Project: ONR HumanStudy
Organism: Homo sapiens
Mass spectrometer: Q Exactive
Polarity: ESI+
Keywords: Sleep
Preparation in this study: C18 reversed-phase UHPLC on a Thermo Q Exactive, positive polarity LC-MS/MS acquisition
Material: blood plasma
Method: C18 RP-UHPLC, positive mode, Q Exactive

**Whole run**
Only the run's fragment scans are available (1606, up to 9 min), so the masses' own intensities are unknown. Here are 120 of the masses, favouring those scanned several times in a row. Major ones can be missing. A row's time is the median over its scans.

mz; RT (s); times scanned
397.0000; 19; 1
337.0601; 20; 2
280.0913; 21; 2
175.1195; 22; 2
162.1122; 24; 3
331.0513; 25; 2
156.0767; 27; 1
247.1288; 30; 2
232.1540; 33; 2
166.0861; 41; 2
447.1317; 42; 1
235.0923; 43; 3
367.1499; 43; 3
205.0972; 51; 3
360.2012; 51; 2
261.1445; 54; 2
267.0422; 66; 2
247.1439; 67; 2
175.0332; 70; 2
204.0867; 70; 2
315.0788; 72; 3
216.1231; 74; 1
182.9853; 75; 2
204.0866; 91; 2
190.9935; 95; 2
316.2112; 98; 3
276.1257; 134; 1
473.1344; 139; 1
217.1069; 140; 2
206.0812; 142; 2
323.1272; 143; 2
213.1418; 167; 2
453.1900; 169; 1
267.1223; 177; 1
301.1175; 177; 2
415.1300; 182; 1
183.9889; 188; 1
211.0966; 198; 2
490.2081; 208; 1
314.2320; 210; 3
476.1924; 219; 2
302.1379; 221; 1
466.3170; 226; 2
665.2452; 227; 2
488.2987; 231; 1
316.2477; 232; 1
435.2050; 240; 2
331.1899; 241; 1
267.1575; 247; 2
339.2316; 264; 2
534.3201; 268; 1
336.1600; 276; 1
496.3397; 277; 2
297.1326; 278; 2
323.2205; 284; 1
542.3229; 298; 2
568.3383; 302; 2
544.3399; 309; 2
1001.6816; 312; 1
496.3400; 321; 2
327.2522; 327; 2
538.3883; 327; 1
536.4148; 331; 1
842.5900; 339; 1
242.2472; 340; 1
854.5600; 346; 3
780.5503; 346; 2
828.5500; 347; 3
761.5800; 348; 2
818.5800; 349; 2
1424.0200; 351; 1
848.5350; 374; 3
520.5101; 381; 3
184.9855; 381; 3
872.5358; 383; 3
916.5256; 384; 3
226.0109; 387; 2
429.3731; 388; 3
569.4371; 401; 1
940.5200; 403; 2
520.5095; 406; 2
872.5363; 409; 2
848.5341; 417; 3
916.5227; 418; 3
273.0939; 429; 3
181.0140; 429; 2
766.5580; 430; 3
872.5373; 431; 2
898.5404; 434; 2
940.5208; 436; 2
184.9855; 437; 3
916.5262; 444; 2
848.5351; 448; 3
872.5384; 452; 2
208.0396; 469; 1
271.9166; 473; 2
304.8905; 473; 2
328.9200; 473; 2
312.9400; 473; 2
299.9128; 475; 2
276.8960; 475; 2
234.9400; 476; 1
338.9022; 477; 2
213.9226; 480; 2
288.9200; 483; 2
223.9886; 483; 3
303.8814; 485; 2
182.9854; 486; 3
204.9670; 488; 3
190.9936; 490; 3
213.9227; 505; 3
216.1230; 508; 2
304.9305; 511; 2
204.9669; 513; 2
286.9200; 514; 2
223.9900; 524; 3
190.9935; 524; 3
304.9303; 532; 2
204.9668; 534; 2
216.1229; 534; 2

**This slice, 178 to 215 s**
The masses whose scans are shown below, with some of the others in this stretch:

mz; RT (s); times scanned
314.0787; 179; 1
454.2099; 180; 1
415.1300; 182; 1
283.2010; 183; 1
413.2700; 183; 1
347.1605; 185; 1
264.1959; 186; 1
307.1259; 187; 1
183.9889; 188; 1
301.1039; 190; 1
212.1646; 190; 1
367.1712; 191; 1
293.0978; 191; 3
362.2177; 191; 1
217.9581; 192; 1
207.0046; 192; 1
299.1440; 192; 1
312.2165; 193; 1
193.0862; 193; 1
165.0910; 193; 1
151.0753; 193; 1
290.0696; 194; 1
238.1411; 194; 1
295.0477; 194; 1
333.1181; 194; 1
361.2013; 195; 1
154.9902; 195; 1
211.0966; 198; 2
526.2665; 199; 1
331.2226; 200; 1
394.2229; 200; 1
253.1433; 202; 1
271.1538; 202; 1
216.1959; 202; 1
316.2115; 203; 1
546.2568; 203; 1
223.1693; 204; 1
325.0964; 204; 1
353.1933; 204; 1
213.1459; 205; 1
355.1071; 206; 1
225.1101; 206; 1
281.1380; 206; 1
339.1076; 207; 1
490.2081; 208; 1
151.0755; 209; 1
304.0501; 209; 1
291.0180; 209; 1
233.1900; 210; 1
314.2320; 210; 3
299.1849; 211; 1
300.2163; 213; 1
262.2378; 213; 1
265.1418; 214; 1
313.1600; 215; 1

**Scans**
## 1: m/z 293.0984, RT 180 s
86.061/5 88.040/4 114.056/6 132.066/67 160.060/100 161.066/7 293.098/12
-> [M+H]+ of EDTA (C10H16N2O8); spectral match. OC(=O)CN(CCN(CC(=O)O)CC(=O)O)CC(=O)O Stereochemistry is not determined.
Assigned peaks:
86.061 = C4H8NO+
88.040 = C3H6NO2+
132.066 = C5H10NO3+
160.060 = C6H10NO4+
293.098 = C10H17N2O8+ (precursor)

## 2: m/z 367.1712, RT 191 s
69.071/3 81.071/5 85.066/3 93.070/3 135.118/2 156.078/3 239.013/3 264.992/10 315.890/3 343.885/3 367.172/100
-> Small ions: 93.070 C7H9+, 85.066 C5H9O+, 81.071 C6H9+, 69.071 C5H9+.

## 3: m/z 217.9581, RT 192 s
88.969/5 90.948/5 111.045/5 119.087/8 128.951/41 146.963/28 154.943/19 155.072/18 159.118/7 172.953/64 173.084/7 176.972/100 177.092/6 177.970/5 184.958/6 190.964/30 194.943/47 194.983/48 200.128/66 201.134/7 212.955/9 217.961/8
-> Likely inorganic or metal-containing ion. Confidence 0.80.

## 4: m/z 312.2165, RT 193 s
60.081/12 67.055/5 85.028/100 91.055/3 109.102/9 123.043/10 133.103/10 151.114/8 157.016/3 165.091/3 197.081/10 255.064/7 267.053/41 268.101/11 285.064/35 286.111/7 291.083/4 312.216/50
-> acylcarnitine; CAR 10:2; C17H29NO4; [M+H]+.
Assigned peaks:
60.081 = C3H10N+
67.055 = C5H7+
85.028 = C4H5O2+
123.043 = C7H7O2+
197.081 = C10H13O4+
312.216 = C17H30NO4+ (precursor)

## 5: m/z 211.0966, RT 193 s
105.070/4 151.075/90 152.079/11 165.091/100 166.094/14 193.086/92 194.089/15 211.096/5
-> Tentatively 3-(3,5-dimethoxyphenyl)propanoic acid, COc1cc(CCC(=O)O)cc(OC)c1 or a related isomer (C11H14O4, [M+H]+). Confidence 0.51. Class: Phenylpropanoic acids.
Possible structures for C11H14O4 [M+H]+ (probability):
3-(3,5-dimethoxyphenyl)propanoic acid, COc1cc(CCC(=O)O)cc(OC)c1 0.38
other 0.62
Assigned peaks:
151.075 = C9H11O2+ (loss of C2H4O2)
165.091 = C10H13O2+ (loss of CH2O2)
193.086 = C11H13O3+ (loss of H2O)
211.096 = C11H15O4+ (precursor)

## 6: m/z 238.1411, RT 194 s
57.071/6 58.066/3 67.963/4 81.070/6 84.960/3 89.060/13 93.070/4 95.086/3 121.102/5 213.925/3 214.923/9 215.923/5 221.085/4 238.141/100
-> C11H21NNaO3+; most likely C11H21NO3 as [M+Na]+. No structure assigned. Another ion of the same compound would help confirm this. Confidence 0.84.
Assigned peaks:
57.071 = C4H9+
58.066 = C3H8N+
81.070 = C6H9+
93.070 = C7H9+
95.086 = C7H11+
121.102 = C9H13+
238.141 = C11H21NNaO3+ (precursor)

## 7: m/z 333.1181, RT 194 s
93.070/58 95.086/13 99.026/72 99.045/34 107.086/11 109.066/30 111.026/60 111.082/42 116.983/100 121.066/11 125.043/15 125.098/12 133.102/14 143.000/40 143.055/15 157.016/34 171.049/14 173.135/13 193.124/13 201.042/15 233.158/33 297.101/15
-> Ion formula probably C14H21O9+.

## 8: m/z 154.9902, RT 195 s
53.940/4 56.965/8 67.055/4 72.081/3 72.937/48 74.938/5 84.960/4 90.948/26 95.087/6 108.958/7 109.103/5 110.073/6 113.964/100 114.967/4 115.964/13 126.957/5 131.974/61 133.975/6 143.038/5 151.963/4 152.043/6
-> Likely inorganic or metal-containing ion. Confidence 0.80.

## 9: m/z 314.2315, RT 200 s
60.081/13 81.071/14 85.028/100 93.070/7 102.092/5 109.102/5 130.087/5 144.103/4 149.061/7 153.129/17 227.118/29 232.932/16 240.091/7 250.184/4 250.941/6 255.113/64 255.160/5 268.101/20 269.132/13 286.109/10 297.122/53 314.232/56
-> CAR 10:1, C17H31NO4, [M+H]+; acylcarnitine by its class-specific fragments.
Assigned peaks:
60.081 = C3H10N+
81.071 = C6H9+
85.028 = C4H5O2+
93.070 = C7H9+
102.092 = C5H12NO+
130.087 = C6H12NO2+
255.160 = C14H23O4+ (loss of C3H9N)
314.232 = C17H32NO4+ (precursor)

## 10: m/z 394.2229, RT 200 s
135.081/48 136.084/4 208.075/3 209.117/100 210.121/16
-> Level 3: C21H28O6 | [M+NH4]+ | Bisphenol A bis(2,3-dihydroxypropyl) ether or isomer | CC(C)(c1ccc(OCC(O)CO)cc1)c1ccc(OCC(O)CO)cc1. Belongs to Benzenoids / Benzene and substituted derivatives.
Assigned peaks:
135.081 = C9H11O+
209.117 = C12H17O3+

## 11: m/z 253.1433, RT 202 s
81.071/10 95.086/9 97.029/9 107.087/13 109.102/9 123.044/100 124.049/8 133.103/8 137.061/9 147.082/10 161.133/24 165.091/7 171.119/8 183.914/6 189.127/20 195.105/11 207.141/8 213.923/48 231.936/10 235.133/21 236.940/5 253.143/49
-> The ion is C14H21O4+. Another ion of the same compound would help confirm this. Confidence 0.94.
Assigned peaks:
81.071 = C6H9+
95.086 = C7H11+
97.029 = C5H5O2+
123.044 = C7H7O2+
161.133 = C12H17+ (loss of C2H4O4)
165.091 = C10H13O2+ (loss of C4H8O2)
189.127 = C13H17O+ (loss of CH2O2 + H2O)
235.133 = C14H19O3+ (loss of H2O)
253.143 = C14H21O4+ (precursor)

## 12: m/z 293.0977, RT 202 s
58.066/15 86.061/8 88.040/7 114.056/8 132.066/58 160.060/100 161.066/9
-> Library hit: EDTA; C10H16N2O8; [M+H]+; C(=O)(O)CN(CCN(CC(=O)O)CC(=O)O)CC(=O)O.
Assigned peaks:
86.061 = C4H8NO+
88.040 = C3H6NO2+
132.066 = C5H10NO3+
160.060 = C6H10NO4+

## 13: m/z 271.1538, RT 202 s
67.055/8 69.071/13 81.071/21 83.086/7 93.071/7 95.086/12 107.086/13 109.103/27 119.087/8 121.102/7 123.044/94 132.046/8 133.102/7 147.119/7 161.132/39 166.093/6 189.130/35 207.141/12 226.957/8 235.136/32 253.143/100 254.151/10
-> C14H23O5+; most likely C14H22O5 as [M+H]+. No structure assigned. Confidence 0.95.
Assigned peaks:
67.055 = C5H7+
69.071 = C5H9+
81.071 = C6H9+
83.086 = C6H11+
93.071 = C7H9+
95.086 = C7H11+
107.086 = C8H11+
119.087 = C9H11+
121.102 = C9H13+
123.044 = C7H7O2+
133.102 = C10H13+
161.132 = C12H17+
253.143 = C14H21O4+ (loss of H2O)

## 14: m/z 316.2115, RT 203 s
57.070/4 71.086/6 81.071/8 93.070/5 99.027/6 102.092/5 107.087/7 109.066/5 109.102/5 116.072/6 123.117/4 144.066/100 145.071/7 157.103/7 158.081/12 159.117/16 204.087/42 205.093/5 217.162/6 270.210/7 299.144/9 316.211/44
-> C16H30NO5+; most likely C16H29NO5 as [M+H]+. No structure assigned. Confidence 0.94.
Assigned peaks:
71.086 = C5H11+
81.071 = C6H9+
93.070 = C7H9+
102.092 = C5H12NO+
109.066 = C7H9O+
109.102 = C8H13+
116.072 = C5H10NO2+
123.117 = C9H15+
144.066 = C6H10NO3+
158.081 = C7H12NO3+
159.117 = C12H15+
204.087 = C8H14NO5+
316.211 = C16H30NO5+ (precursor)

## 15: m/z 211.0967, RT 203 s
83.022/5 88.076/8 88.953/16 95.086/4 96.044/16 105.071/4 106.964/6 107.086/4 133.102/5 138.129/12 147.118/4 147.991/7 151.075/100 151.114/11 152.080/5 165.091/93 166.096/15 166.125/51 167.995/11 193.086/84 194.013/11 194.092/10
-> C11H15O4+; most likely C11H14O4 as [M+H]+. No structure assigned. Confidence 0.96.
Possible structures for C11H14O4 [M+H]+ (probability):
3-(3,5-dimethoxyphenyl)propanoic acid, COc1cc(CCC(=O)O)cc(OC)c1 0.41
other 0.59
Assigned peaks:
95.086 = C7H11+
105.071 = C8H9+
107.086 = C8H11+
133.102 = C10H13+ (loss of CH2O4)
151.075 = C9H11O2+ (loss of C2H4O2)
165.091 = C10H13O2+ (loss of CH2O2)
193.086 = C11H13O3+ (loss of H2O)
194.092 = C11H14O3+•

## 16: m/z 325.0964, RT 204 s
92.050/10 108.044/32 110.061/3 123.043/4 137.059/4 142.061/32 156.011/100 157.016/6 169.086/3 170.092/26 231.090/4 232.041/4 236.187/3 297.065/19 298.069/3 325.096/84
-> C13H17N4O4S+; most likely C13H16N4O4S as [M+H]+. No structure assigned. Confidence 0.99. Class: Benzene and substituted derivatives.
Possible structures for C13H16N4O4S [M+H]+ (probability):
CCOc1nc(NS(=O)(=O)c2ccc(N)cc2)cc(OC)n1 (in silico) 0.09
CCOc1cc(NS(=O)(=O)c2ccc(N)cc2)nc(OC)n1 (in silico) 0.05
CCOc1cc(OC)nc(NS(=O)(=O)c2ccc(N)cc2)n1 (in silico) 0.03
other 0.83
Assigned peaks:
92.050 = C6H6N+
108.044 = C6H6NO+
142.061 = C5H8N3O2+
156.011 = C6H6NO2S+
170.092 = C7H12N3O2+
297.065 = C11H13N4O4S+ (loss of C2H4)
325.096 = C13H17N4O4S+ (precursor)

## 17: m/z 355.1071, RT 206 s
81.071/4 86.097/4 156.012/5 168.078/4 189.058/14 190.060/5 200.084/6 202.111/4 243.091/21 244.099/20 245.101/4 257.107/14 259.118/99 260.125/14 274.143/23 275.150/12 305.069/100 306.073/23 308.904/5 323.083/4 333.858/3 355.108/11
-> C14H19N4O5S+; most likely C14H18N4O5S as [M+H]+. No structure assigned. Confidence 0.94.
Assigned peaks:
81.071 = C6H9+
156.012 = C6H6NO2S+
189.058 = C8H13O3S+
200.084 = C8H14N3OS+
243.091 = C9H15N4O2S+
257.107 = C10H17N4O2S+ (loss of C4H2O3)
259.118 = C13H15N4O2+ (loss of CH4O3S)
274.143 = C14H18N4O2+•
275.150 = C14H19N4O2+ (loss of SO3)
305.069 = C13H13N4O3S+
355.108 = C14H19N4O5S+ (precursor)

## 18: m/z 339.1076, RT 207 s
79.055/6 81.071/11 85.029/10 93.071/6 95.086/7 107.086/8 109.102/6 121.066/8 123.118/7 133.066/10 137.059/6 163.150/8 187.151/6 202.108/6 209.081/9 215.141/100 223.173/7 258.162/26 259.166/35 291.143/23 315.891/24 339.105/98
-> Small ions: 123.118 C9H15+, 121.066 C8H9O+, 109.102 C8H13+, 107.086 C8H11+, 95.086 C7H11+, 93.071 C7H9+, 85.029 C4H5O2+, 81.071 C6H9+, 79.055 C6H7+.

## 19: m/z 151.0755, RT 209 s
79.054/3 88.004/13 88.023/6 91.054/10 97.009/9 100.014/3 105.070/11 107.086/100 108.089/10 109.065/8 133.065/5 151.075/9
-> C9H11O2+; most likely C9H10O2 as [M+H]+. No structure assigned. Confidence 0.99. Class: Benzene and substituted derivatives.
Possible structures for C9H10O2 [M+H]+ (probability):
3,4-Dimethylbenzoic acid, Cc1ccc(C(=O)O)cc1C 0.21
2,3-dimethylbenzoic acid, Cc1cccc(C(=O)O)c1C 0.08
3,5-dimethylbenzoic acid, Cc1cc(C)cc(C(=O)O)c1 0.08
2,4-dimethylbenzoic acid, Cc1ccc(C(=O)O)c(C)c1 0.05
other 0.58
Assigned peaks:
91.054 = C7H7+ (loss of C2H4O2)
105.070 = C8H9+ (loss of CH2O2)
107.086 = C8H11+ (loss of CO2)
109.065 = C7H9O+ (loss of C2H2O)
133.065 = C9H9O+ (loss of H2O)
151.075 = C9H11O2+ (precursor)

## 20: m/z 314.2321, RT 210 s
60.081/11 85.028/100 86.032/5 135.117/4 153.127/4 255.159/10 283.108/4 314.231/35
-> Fragments are those of a acylcarnitine. Mass fits CAR 10:1, C17H31NO4, as [M+H]+. The chain is known only by its carbons and double bonds.
Assigned peaks:
60.081 = C3H10N+
85.028 = C4H5O2+
135.117 = C10H15+
255.159 = C14H23O4+ (loss of C3H9N)
314.231 = C17H32NO4+ (precursor)

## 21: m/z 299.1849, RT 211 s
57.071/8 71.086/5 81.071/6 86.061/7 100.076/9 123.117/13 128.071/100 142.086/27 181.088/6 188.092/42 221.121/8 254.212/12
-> Small ions: 123.117 C9H15+, 86.061 C4H8NO+, 81.071 C6H9+, 57.071 C4H9+.

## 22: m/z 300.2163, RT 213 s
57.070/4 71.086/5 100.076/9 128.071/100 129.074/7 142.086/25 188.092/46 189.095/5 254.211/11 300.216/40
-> C16H30NO4+; most likely C16H29NO4 as [M+H]+. No structure assigned. Confidence 0.99. Class: Carboxylic acids and derivatives.
Possible structures for C16H29NO4 [M+H]+ (probability):
4-(2-ethylhexoxy)-4-oxo-2-pyrrolidin-1-ylbutanoic acid, CCCCC(CC)COC(=O)CC(C(=O)O)N1CCCC1 0.22
CCCCC(CC)COC(=O)CCN1CCCC1C(=O)O (in silico) 0.08
other 0.70
Assigned peaks:
71.086 = C5H11+
100.076 = C5H10NO+
128.071 = C6H10NO2+
142.086 = C7H12NO2+
188.092 = C8H14NO4+
254.211 = C15H28NO2+ (loss of CH2O2)
300.216 = C16H30NO4+ (precursor)

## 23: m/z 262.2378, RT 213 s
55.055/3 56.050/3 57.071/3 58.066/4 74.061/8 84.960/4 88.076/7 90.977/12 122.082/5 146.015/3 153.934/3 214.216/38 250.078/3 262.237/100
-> The ion is C14H32NO3+. Confidence 0.94. Class: Organonitrogen compounds.
Possible structures for C14H32NO3 [M]+ (probability):
CCCCCCCCCC[N+](O)(CCO)CCO (in silico) 0.15
other 0.85
Assigned peaks:
55.055 = C4H7+
56.050 = C3H6N+
57.071 = C4H9+
58.066 = C3H8N+
74.061 = C3H8NO+
88.076 = C4H10NO+
214.216 = C13H28NO+ (loss of CH4O2)
262.237 = C14H32NO3+ (precursor)

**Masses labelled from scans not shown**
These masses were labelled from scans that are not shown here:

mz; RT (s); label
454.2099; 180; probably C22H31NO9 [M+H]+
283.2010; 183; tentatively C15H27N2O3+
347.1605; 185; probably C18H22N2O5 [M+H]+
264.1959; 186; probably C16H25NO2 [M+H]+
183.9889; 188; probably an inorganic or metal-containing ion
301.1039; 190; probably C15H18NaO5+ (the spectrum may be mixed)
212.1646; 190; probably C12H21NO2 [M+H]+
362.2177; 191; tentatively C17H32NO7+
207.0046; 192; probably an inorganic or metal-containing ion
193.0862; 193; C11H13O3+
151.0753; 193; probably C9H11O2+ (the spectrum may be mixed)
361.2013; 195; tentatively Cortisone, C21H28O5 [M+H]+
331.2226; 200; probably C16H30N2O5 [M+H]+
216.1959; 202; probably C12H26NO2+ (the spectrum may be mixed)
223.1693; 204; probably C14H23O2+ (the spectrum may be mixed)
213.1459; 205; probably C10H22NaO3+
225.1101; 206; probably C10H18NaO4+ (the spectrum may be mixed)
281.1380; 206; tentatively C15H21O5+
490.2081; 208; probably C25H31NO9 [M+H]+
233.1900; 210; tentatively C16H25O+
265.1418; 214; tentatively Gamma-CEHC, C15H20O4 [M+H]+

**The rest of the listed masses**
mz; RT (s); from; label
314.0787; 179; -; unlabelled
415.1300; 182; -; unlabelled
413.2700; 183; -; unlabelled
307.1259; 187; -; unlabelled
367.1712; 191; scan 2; unlabelled
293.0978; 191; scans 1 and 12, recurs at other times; putatively EDTA, C10H16N2O8 [M+H]+, usually a lab contaminant (perhaps background, or a peak's tail)
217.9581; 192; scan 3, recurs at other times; probably an inorganic or metal-containing ion (perhaps background, or a peak's tail)
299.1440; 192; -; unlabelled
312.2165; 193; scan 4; CAR 10:2, C17H29NO4 [M+H]+
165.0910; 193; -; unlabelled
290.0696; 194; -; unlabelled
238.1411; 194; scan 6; probably C11H21NO3 [M+Na]+
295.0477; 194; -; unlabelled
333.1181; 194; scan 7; tentatively C14H21O9+
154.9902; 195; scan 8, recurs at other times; probably an inorganic or metal-containing ion (perhaps background, or a peak's tail)
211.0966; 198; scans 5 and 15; tentatively 3-(3,5-dimethoxyphenyl)propanoic acid or an isomer, C11H14O4 [M+H]+
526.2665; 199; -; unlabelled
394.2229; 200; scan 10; tentatively Bisphenol A bis(2,3-dihydroxypropyl) ether or an isomer, C21H28O6 [M+NH4]+, usually a lab contaminant
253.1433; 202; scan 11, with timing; probably [M+H-H2O]+ of the molecule that gives 271.1538 (C14H22O5)
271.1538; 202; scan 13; probably C14H22O5 [M+H]+
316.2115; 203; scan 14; probably C16H29NO5 [M+H]+
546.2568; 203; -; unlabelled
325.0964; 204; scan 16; probably C13H16N4O4S [M+H]+
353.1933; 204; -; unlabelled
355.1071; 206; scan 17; probably C14H18N4O5S [M+H]+
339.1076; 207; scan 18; unlabelled
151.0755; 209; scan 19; probably C9H10O2 [M+H]+
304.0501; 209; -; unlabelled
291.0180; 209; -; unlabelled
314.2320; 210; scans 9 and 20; CAR 10:1, C17H31NO4 [M+H]+
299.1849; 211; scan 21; unlabelled
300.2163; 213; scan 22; probably C16H29NO4 [M+H]+
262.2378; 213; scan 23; C14H32NO3+
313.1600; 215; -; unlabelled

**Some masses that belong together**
- At 202 s, 2 masses probably come from one molecule, C14H22O5: 271.1538 [M+H]+ and 253.1433 [M+H-H2O]+.